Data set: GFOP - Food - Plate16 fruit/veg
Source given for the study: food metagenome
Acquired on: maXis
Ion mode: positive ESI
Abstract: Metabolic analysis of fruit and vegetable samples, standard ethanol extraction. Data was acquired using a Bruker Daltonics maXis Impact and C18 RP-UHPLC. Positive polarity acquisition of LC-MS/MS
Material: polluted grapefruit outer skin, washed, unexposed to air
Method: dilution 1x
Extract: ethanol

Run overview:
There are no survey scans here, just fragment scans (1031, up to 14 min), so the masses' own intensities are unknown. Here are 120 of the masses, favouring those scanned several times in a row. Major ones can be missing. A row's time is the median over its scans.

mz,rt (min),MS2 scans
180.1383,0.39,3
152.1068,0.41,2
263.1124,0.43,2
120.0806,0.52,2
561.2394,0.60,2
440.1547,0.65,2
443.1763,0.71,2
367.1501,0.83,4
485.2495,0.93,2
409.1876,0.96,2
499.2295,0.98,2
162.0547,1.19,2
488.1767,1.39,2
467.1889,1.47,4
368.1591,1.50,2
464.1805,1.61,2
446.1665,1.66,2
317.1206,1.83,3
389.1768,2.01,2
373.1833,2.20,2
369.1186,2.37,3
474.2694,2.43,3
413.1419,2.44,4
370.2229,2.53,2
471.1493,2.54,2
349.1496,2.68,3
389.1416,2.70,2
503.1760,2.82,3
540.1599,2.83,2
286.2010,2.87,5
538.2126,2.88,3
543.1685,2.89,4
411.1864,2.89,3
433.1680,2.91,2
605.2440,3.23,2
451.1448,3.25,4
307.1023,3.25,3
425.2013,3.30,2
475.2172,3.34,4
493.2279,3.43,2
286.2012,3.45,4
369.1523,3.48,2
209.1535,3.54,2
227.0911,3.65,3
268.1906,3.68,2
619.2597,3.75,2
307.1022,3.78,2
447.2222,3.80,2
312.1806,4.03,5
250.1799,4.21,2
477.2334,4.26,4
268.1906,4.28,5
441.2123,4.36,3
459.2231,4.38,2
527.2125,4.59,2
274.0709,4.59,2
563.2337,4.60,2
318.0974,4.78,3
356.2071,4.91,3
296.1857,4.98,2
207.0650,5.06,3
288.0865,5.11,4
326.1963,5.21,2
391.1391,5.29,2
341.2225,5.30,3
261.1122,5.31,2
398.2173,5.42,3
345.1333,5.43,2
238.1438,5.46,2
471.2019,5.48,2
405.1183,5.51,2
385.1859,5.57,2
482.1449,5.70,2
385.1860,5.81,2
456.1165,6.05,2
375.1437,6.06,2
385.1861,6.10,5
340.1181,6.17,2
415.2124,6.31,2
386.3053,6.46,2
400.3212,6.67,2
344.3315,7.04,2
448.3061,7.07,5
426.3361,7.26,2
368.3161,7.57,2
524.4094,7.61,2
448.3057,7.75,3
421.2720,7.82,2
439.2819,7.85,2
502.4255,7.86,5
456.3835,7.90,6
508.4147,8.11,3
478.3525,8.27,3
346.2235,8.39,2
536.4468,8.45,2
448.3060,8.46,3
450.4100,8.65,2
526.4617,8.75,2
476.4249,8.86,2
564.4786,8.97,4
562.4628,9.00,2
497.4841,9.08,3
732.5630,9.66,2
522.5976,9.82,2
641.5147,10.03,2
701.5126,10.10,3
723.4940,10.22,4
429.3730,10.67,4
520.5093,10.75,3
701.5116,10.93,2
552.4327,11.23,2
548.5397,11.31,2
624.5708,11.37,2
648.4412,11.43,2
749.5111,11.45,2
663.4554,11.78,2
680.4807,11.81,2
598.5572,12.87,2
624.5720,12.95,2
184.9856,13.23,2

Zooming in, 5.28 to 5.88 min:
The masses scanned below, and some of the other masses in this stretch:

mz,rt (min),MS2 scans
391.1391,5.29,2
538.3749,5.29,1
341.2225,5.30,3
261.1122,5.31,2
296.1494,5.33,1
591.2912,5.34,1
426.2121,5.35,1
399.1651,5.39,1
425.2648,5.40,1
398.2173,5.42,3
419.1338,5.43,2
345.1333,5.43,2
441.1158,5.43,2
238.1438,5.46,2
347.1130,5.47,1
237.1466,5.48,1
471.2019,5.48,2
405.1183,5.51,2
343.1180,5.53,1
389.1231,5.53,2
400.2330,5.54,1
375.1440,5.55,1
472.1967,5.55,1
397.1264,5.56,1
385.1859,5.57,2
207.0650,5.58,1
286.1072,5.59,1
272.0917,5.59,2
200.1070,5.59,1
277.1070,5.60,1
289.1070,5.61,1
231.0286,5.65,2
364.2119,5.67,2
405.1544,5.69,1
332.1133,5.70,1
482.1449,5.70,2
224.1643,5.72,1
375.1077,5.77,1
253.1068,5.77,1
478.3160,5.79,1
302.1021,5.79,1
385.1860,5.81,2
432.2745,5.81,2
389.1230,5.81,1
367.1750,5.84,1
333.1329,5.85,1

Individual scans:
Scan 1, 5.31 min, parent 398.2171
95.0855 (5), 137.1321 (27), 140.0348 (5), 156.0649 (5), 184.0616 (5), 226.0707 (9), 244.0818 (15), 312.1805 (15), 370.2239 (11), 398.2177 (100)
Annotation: Ion formula C20H32NO7+; adduct and structure open. Estimated probability 0.91.
Peak assignments: 95.0855 C7H11+ | 137.1321 C10H17+ | 140.0348 C6H6NO3+ | 156.0649 C7H10NO3+ | 226.0707 C10H12NO5+ | 244.0818 C10H14NO6+ | 312.1805 C16H26NO5+ | 398.2177 precursor

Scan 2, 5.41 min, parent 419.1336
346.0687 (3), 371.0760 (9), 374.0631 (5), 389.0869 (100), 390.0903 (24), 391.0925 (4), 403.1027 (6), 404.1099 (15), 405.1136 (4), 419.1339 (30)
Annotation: Tentatively 7-Hydroxy-3,3',4',5,6,8-hexamethoxyflavone, COc1ccc(-c2oc3c(OC)c(O)c(OC)c(OC)c3c(=O)c2OC)cc1OC or a related isomer (C21H22O9, [M+H]+). Estimated probability 0.53.
Peak assignments: 371.0760 C19H15O8+ | 389.0869 C19H17O9+ | 403.1027 C20H19O9+ | 404.1099 C20H20O9+• | 419.1339 precursor

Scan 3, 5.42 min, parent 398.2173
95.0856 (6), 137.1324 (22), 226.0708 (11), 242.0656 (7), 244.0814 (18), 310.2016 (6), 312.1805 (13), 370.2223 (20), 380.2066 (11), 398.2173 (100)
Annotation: Ion formula C20H32NO7+; adduct and structure open. Estimated probability 0.91.
Peak assignments: 95.0856 C7H11+ | 137.1324 C10H17+ | 226.0708 C10H12NO5+ | 242.0656 C10H12NO6+ | 244.0814 C10H14NO6+ | 310.2016 C17H28NO4+ | 312.1805 C16H26NO5+ | 370.2223 C19H32NO6+ | 380.2066 C20H30NO6+ | 398.2173 precursor

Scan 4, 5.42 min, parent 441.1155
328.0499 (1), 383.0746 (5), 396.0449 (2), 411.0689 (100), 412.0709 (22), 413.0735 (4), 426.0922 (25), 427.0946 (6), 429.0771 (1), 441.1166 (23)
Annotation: Ion C21H22NaO9+, likely [M+Na]+ of C21H22O9; structure open. Estimated probability 0.97.
Peak assignments: 411.0689 C19H16NaO9+ | 426.0922 C20H19NaO9+• | 441.1166 precursor
Chance of each structure for C21H22O9 [M+Na]+: 16% Natsudaidain, COc1ccc(-c2oc3c(OC)c(OC)c(OC)c(OC)c3c(=O)c2O)cc1OC | 4% Gardenin A, COc1cc(-c2cc(=O)c3c(O)c(OC)c(OC)c(OC)c3o2)cc(OC)c1OC | 4% COc1ccc(-c2oc3c(OC)c(OC)c(OC)c(O)c3c(=O)c2OC)cc1OC | 76% not listed

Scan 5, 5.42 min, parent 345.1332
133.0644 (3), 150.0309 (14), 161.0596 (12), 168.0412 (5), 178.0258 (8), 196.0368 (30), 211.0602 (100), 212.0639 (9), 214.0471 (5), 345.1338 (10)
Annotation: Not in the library, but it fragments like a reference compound (COc1ccc(C=CC(=O)c2ccc(OC)cc2OC)cc1) offset by +46.0055 = +CH2O2. That gives C19H20O6 ([M+H]+). The link is tentative.
Peak assignments: 133.0644 C9H9O+ | 150.0309 C8H6O3+• | 161.0596 C10H9O2+ | 196.0368 C9H8O5+• | 211.0602 C10H11O5+ | 345.1338 precursor

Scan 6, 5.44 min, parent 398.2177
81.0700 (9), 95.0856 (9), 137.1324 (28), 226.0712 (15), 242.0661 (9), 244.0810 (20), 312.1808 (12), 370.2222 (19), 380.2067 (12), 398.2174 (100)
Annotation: Ion formula C20H32NO7+; adduct and structure open. Estimated probability 0.91.
Peak assignments: 81.0700 C6H9+ | 95.0856 C7H11+ | 137.1324 C10H17+ | 226.0712 C10H12NO5+ | 242.0661 C10H12NO6+ | 244.0810 C10H14NO6+ | 312.1808 C16H26NO5+ | 370.2222 C19H32NO6+ | 380.2067 C20H30NO6+ | 398.2174 precursor

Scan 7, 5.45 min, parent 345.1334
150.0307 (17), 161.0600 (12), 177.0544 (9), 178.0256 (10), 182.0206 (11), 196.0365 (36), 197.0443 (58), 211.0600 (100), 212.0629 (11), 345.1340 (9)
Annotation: Ion C19H21O6+, likely [M+H]+ of C19H20O6; structure open. Estimated probability 0.96. Likely class: Linear 1,3-diarylpropanoids.
Peak assignments: 150.0307 C8H6O3+• | 161.0600 C10H9O2+ | 177.0544 C10H9O3+ | 182.0206 C8H6O5+• | 196.0365 C9H8O5+• | 197.0443 C9H9O5+ | 211.0600 C10H11O5+ | 345.1340 precursor

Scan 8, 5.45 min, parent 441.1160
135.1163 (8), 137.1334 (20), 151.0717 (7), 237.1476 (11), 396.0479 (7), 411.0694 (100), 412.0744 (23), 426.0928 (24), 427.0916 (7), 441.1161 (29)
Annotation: Ion C21H22NaO9+, likely [M+Na]+ of C21H22O9; structure open. Estimated probability 0.93. Likely class: Flavonoids.
Peak assignments: 135.1163 C10H15+ | 411.0694 C19H16NaO9+ | 426.0928 C20H19NaO9+• | 441.1161 precursor
Chance of each structure for C21H22O9 [M+Na]+: 16% Natsudaidain, COc1ccc(-c2oc3c(OC)c(OC)c(OC)c(OC)c3c(=O)c2O)cc1OC | 4% Gardenin A, COc1cc(-c2cc(=O)c3c(O)c(OC)c(OC)c(OC)c3o2)cc(OC)c1OC | 4% COc1ccc(-c2oc3c(OC)c(OC)c(OC)c(O)c3c(=O)c2OC)cc1OC | 76% not listed

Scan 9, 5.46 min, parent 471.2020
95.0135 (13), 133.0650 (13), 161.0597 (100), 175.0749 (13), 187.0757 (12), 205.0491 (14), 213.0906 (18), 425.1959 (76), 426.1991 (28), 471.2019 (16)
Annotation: Tentative: Limonin (C26H30O8, [M+H]+), CC1(C)OC2CC(=O)OCC23C1CC(=O)C1(C)C3CCC2(C)C(c3ccoc3)OC(=O)C3OC321, or a close isomer.
Peak assignments: 95.0135 C5H3O2+ | 133.0650 C9H9O+ | 161.0597 C10H9O2+ | 175.0749 C11H11O2+ | 187.0757 C12H11O2+ | 205.0491 C11H9O4+ | 213.0906 C14H13O2+ | 425.1959 C25H29O6+ | 471.2019 precursor

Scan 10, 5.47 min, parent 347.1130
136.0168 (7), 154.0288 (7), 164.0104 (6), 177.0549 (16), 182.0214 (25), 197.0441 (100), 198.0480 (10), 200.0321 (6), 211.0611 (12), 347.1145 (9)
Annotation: Ion C18H19O7+, likely [M+H]+ of C18H18O7; structure open. Estimated probability 0.98. Likely class: Flavonoids.
Peak assignments: 177.0549 C10H9O3+ | 182.0214 C8H6O5+• | 197.0441 C9H9O5+ | 347.1145 precursor
Chance of each structure for C18H18O7 [M+H]+: 13% COc1cc(C2CC(=O)c3c(cc(OC)c(OC)c3O)O2)ccc1O (in silico) | 7% 3',5-Dihydroxy-4',6,7-trimethoxyflavanone, COc1ccc(C2CC(=O)c3c(cc(OC)c(OC)c3O)O2)cc1O | 5% Agestricin D, COc1cc(C2CC(=O)c3c(cc(OC)c(O)c3OC)O2)ccc1O | 75% not listed

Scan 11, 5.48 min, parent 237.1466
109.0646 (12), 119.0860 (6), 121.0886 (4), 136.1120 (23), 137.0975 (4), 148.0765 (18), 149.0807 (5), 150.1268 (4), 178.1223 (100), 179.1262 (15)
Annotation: Low-mass fragments fit 109.0646 C7H9O+.

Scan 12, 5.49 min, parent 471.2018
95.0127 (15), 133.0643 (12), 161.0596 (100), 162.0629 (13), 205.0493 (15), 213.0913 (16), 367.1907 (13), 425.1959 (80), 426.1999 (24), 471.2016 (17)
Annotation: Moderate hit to Limonin, CC1(C)OC2CC(=O)OCC23C1CC(=O)C1(C)C3CCC2(C)C(c3ccoc3)OC(=O)C3OC321; C26H30O8 as [M+H]+. The formula is firmer than the structure.
Peak assignments: 95.0127 C5H3O2+ | 133.0643 C9H9O+ | 161.0596 C10H9O2+ | 205.0493 C11H9O4+ | 213.0913 C14H13O2+ | 367.1907 C23H27O4+ | 425.1959 C25H29O6+ | 471.2016 precursor

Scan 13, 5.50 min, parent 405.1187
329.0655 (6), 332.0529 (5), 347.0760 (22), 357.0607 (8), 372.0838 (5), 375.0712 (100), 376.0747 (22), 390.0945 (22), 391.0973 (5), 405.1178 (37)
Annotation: Ion C20H21O9+, likely [M+H]+ of C20H20O9; structure open. Estimated probability 1.00. Likely class: Flavonoids.
Peak assignments: 329.0655 C17H13O7+ | 347.0760 C17H15O8+ | 357.0607 C18H13O8+ | 375.0712 C18H15O9+ | 390.0945 C19H18O9+• | 405.1178 precursor

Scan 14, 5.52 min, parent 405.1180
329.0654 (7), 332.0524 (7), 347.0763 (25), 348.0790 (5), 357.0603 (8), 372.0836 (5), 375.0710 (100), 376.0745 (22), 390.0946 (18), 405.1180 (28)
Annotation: Ion C20H21O9+, likely [M+H]+ of C20H20O9; structure open. Estimated probability 0.99. Likely class: Flavonoids.
Peak assignments: 329.0654 C17H13O7+ | 347.0763 C17H15O8+ | 357.0603 C18H13O8+ | 375.0710 C18H15O9+ | 390.0946 C19H18O9+• | 405.1180 precursor

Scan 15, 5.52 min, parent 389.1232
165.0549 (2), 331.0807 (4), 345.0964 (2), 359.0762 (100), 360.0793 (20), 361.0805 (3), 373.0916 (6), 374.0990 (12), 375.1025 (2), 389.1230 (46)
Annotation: Ion formula C20H21O8+; adduct and structure open. Estimated probability 1.00. Likely class: Flavonoids.
Peak assignments: 359.0762 C18H15O8+ | 373.0916 C19H17O8+ | 374.0990 C19H18O8+• | 389.1230 precursor

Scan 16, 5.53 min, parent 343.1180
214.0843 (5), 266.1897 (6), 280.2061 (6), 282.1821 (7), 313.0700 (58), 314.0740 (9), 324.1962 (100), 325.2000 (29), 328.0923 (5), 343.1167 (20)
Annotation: Reads as metal adduct ion. Estimated probability 0.64.

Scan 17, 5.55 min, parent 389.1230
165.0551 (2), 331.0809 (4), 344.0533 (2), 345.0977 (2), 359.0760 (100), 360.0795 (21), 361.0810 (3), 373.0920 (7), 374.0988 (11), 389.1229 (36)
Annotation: Ion formula C20H21O8+; adduct and structure open. Estimated probability 1.00. Likely class: Flavonoids.
Peak assignments: 359.0760 C18H15O8+ | 373.0920 C19H17O8+ | 374.0988 C19H18O8+• | 389.1229 precursor

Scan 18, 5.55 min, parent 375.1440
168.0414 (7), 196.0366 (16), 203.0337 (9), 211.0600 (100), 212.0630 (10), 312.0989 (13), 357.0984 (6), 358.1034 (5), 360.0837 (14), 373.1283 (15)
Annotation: Ion C20H23O7+, likely [M+H]+ of C20H22O7; structure open. Estimated probability 0.99.
Peak assignments: 196.0366 C9H8O5+• | 203.0337 C11H7O4+ | 211.0600 C10H11O5+ | 312.0989 C18H16O5+•
Chance of each structure for C20H22O7 [M+H]+: 7% COc1ccc(C=CC(=O)c2c(O)cc(OC)c(OC)c2OC)cc1OC | 4% COc1ccc(C=CC(=O)c2c(OC)cc(OC)c(OC)c2O)cc1OC | 89% not listed

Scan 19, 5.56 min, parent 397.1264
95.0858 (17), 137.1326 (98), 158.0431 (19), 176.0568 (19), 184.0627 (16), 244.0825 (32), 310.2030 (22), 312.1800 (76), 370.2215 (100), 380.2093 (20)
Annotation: Appears at about the same time as scan 18, and together they fit one molecule, C20H22O7, as [M+H]+ there and [M+Na]+ here. So this ion is probably C20H22NaO7+.

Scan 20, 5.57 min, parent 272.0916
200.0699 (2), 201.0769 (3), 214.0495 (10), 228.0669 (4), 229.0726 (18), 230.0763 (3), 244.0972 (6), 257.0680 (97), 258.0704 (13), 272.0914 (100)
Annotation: Ion C15H14NO4+, likely [M+H]+ of C15H13NO4; structure open. Estimated probability 0.98.
Peak assignments: 214.0495 C12H8NO3+ | 229.0726 C13H11NO3+• | 244.0972 C14H14NO3+ | 257.0680 C14H11NO4+• | 272.0914 precursor

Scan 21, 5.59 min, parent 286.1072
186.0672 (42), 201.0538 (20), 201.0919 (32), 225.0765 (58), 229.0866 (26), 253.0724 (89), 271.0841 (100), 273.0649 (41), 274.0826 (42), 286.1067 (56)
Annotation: Ion formula C16H16NO4+; adduct and structure open. Estimated probability 0.99.
Peak assignments: 186.0672 C12H10O2+• | 201.0538 C12H9O3+ | 229.0866 C14H13O3+ | 253.0724 C15H11NO3+• | 271.0841 C15H13NO4+• | 286.1067 precursor
Chance of each structure: 7% Arborinine, COc1cc2c(c(O)c1OC)c(=O)c1ccccc1n2C as [M+H]+ | 4% Tectochrysin, COc1cc(O)c2c(=O)cc(-c3ccccc3)oc2c1 as [M+NH4]+ | 89% not listed

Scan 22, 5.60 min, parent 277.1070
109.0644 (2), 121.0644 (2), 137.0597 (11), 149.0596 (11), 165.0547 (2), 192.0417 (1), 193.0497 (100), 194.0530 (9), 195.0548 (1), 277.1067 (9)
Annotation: Ion C15H17O5+, likely [M+H]+ of C15H16O5; structure open. Estimated probability 0.98.
Peak assignments: 137.0597 C8H9O2+ | 149.0596 C9H9O2+ | 193.0497 C10H9O4+ | 277.1067 precursor
Chance of each structure for C15H16O5 [M+H]+: 7% 7-(2-hydroxy-3-methylbut-3-enoxy)-6-methoxychromen-2-one, C=C(C)C(O)COc1cc2oc(=O)ccc2cc1OC | 4% 7-[(3,3-dimethyloxiran-2-yl)methoxy]-6-methoxychromen-2-one, COc1cc2ccc(=O)oc2cc1OCC1OC1(C)C | 89% not listed

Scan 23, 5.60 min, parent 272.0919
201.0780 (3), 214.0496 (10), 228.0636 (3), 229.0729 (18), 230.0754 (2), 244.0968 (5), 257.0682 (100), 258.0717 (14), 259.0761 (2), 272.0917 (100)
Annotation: Ion C15H14NO4+, likely [M+H]+ of C15H13NO4; structure open. Estimated probability 0.98.
Peak assignments: 214.0496 C12H8NO3+ | 229.0729 C13H11NO3+• | 244.0968 C14H14NO3+ | 257.0682 C14H11NO4+• | 272.0917 precursor
Chance of each structure for C15H13NO4 [M+H]+: 10% 6,8-dimethoxy-3-methyl-9H-carbazole-1,4-dione, COc1cc(OC)c2[nH]c3c(c2c1)C(=O)C(C)=CC3=O | 7% 5,7-dimethoxy-3-methyl-9H-carbazole-1,4-dione, COc1cc(OC)c2c3c([nH]c2c1)C(=O)C=C(C)C3=O | 4% 3,6-dimethoxy-2-methyl-9H-carbazole-1,4-dione, COC1=C(C)C(=O)c2[nH]c3ccc(OC)cc3c2C1=O | 3% 8-hydroxy-3,7-dimethoxy-4-methylindeno[1,2-b]pyridin-5-one, COc1cc2c(cc1O)-c1ncc(OC)c(C)c1C2=O | 76% not listed

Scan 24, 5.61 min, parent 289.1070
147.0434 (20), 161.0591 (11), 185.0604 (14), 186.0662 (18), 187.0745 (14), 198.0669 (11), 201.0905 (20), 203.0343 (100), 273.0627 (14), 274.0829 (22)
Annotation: Ion C16H17O5+, likely [M+H]+ of C16H16O5; structure open. Estimated probability 0.88.
Peak assignments: 147.0434 C9H7O2+ | 161.0591 C10H9O2+ | 185.0604 C12H9O2+ | 187.0745 C12H11O2+ | 198.0669 C13H10O2+• | 201.0905 C13H13O2+ | 203.0343 C11H7O4+ | 274.0829 C15H14O5+•

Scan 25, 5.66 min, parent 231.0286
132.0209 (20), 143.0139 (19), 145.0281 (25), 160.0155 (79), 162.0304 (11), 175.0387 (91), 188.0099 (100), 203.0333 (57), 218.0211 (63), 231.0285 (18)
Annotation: Ion formula C12H7O5+; adduct and structure open. Estimated probability 0.95.
Peak assignments: 145.0281 C9H5O2+ | 162.0304 C9H6O3+• | 175.0387 C10H7O3+ | 203.0333 C11H7O4+ | 218.0211 C11H6O5+• | 231.0285 precursor

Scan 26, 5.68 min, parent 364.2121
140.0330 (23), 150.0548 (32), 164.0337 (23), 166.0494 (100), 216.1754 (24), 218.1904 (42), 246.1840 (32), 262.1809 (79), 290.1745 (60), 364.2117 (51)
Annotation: Ion formula C20H30NO5+; adduct and structure open. Estimated probability 0.99.
Peak assignments: 150.0548 C8H8NO2+ | 164.0337 C8H6NO3+ | 166.0494 C8H8NO3+ | 216.1754 C15H22N+ | 218.1904 C15H24N+ | 246.1840 C16H24NO+ | 290.1745 C17H24NO3+ | 364.2117 precursor

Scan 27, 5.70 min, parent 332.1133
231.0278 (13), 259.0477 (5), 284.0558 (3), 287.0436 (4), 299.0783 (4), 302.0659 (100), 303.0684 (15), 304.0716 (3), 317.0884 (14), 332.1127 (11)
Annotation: Tentatively Citibrasine, COc1c(OC)c(OC)c2c(c1O)c(=O)c1cccc(O)c1n2C or a related isomer (C17H17NO6, [M+H]+). Estimated probability 0.51. Likely class: Quinolines and derivatives.
Peak assignments: 231.0278 C12H7O5+ | 302.0659 C15H12NO6+ | 317.0884 C16H15NO6+• | 332.1127 precursor
Chance of each structure for C17H17NO6 [M+H]+: 18% Citibrasine, COc1c(OC)c(OC)c2c(c1O)c(=O)c1cccc(O)c1n2C | 82% not listed

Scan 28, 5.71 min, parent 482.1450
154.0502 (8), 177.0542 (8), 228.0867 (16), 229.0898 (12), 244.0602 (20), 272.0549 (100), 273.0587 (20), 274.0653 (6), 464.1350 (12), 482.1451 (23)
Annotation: Ion C25H24NO9+, likely [M+H]+ of C25H23NO9; structure open. Estimated probability 0.94.
Peak assignments: 154.0502 C7H8NO3+ | 177.0542 C10H9O3+ | 228.0867 C10H14NO5+ | 244.0602 C13H10NO4+ | 272.0549 C14H10NO5+ | 464.1350 C25H22NO8+ | 482.1451 precursor

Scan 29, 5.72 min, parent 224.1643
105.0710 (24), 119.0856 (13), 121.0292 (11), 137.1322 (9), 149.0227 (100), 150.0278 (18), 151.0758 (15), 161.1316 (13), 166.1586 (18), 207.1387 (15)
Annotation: Tentative composition C13H22NO2+. Much of the strong signal is not assigned to this ion.

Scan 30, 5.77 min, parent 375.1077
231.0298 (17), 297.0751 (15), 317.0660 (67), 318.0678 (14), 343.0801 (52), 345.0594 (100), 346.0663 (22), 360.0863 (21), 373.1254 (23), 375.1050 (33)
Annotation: Ion C19H19O8+, likely [M+H]+ of C19H18O8; structure open. Estimated probability 0.90. Likely class: Flavonoids.
Peak assignments: 297.0751 C17H13O5+ | 317.0660 C16H13O7+ | 343.0801 C18H15O7+ | 345.0594 C17H13O8+ | 375.1050 precursor
Chance of each structure for C19H18O8 [M+H]+: 10% Ternatin, COc1cc(-c2oc3c(OC)c(OC)cc(O)c3c(=O)c2OC)ccc1O | 7% Diplotrin A, COc1cc(O)c(-c2oc3c(OC)c(OC)ccc3c(=O)c2OC)cc1O | 4% skullcapflavone II, COc1cccc(O)c1-c1cc(=O)c2c(O)c(OC)c(OC)c(OC)c2o1 | 79% not listed

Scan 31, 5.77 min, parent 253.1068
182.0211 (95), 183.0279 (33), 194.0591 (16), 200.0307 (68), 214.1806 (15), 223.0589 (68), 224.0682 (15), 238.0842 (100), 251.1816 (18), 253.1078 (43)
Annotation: Tentative composition C13H17O5+. Estimated probability 0.80.
Peak assignments: 182.0211 C8H6O5+• | 183.0279 C8H7O5+ | 223.0589 C11H11O5+ | 224.0682 C11H12O5+• | 238.0842 C12H14O5+• | 253.1078 precursor
Chance of each structure for C13H16O5 [M+H]+: 10% 5,6,7-trimethoxy-2-methyl-2,3-dihydrochromen-4-one, COc1cc2c(c(OC)c1OC)C(=O)CC(C)O2 | 4% 1-ethynyl-2,3,4,5,6-pentamethoxybenzene, C#Cc1c(OC)c(OC)c(OC)c(OC)c1OC | 86% not listed

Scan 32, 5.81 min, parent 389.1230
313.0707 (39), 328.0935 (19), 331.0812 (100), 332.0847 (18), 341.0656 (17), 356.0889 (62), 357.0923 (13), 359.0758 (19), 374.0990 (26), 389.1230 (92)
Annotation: Tentative: Artemetin (C20H20O8, [M+H]+), COc1ccc(-c2oc3cc(OC)c(OC)c(O)c3c(=O)c2OC)cc1OC, or a close isomer. (Phenylpropanoids and polyketides > Flavonoids).
Peak assignments: 313.0707 C17H13O6+ | 328.0935 C18H16O6+• | 331.0812 C17H15O7+ | 341.0656 C18H13O7+ | 356.0889 C19H16O7+• | 359.0758 C18H15O8+ | 374.0990 C19H18O8+• | 389.1230 precursor

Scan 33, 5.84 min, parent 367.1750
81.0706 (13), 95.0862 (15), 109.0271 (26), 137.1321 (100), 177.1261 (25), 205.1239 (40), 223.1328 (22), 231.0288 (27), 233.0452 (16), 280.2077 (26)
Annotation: Tentative composition C19H27O7+. This ion alone may not settle the call. Estimated probability 0.63.
Peak assignments: 81.0706 C6H9+ | 95.0862 C7H11+ | 137.1321 C10H17+ | 223.1328 C13H19O3+

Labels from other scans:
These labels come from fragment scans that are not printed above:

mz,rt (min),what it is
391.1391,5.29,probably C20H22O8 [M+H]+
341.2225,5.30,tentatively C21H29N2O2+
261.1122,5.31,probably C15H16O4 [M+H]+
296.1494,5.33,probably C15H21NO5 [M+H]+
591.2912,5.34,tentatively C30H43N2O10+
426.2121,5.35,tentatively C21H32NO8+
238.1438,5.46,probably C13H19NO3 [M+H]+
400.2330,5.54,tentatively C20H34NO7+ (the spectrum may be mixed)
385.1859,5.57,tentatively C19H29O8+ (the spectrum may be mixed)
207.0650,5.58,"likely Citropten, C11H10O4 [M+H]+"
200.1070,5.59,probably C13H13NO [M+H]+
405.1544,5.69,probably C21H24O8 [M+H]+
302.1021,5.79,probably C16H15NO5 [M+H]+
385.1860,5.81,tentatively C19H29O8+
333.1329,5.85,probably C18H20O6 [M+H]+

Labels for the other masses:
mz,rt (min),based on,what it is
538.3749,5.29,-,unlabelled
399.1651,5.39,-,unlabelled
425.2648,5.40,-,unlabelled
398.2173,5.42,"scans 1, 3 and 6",C20H32NO7+
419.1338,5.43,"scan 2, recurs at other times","tentatively 7-Hydroxy-3,3',4',5,6,8-hexamethoxyflavone or an isomer, C21H22O9 [M+H]+ (perhaps background, or a peak's tail)"
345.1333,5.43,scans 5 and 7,probably C19H20O6 [M+H]+
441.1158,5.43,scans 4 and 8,probably C21H22O9 [M+Na]+
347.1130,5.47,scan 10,probably C18H18O7 [M+H]+
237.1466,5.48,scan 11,unlabelled
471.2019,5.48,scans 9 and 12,"tentatively Limonin or an isomer, C26H30O8 [M+H]+"
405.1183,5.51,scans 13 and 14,probably C20H20O9 [M+H]+
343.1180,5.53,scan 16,probably a metal adduct ion
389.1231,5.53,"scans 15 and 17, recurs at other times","C20H21O8+ (perhaps background, or a peak's tail)"
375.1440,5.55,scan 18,probably C20H22O7 [M+H]+
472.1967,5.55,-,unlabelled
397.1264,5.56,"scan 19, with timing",probably [M+Na]+ of the molecule that gives 375.1440 (C20H22O7)
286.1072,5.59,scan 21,C16H16NO4+
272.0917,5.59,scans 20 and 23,probably C15H13NO4 [M+H]+
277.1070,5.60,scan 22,probably C15H16O5 [M+H]+
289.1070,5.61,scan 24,probably C16H16O5 [M+H]+
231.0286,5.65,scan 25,C12H7O5+
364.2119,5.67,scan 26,C20H30NO5+
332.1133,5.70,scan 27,"tentatively Citibrasine or an isomer, C17H17NO6 [M+H]+"
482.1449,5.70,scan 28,probably C25H23NO9 [M+H]+
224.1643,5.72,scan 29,tentatively C13H22NO2+ (the spectrum may be mixed)
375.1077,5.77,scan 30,probably C19H18O8 [M+H]+
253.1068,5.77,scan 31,tentatively C13H17O5+
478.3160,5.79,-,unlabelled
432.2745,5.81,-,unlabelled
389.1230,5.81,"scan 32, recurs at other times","tentatively Artemetin or an isomer, C20H20O8 [M+H]+ (perhaps background, or a peak's tail)"
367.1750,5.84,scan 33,tentatively C19H27O7+

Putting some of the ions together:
- At 5.55 min, 2 masses probably come from one molecule, C20H22O7: 375.1440 [M+H]+ and 397.1264 [M+Na]+.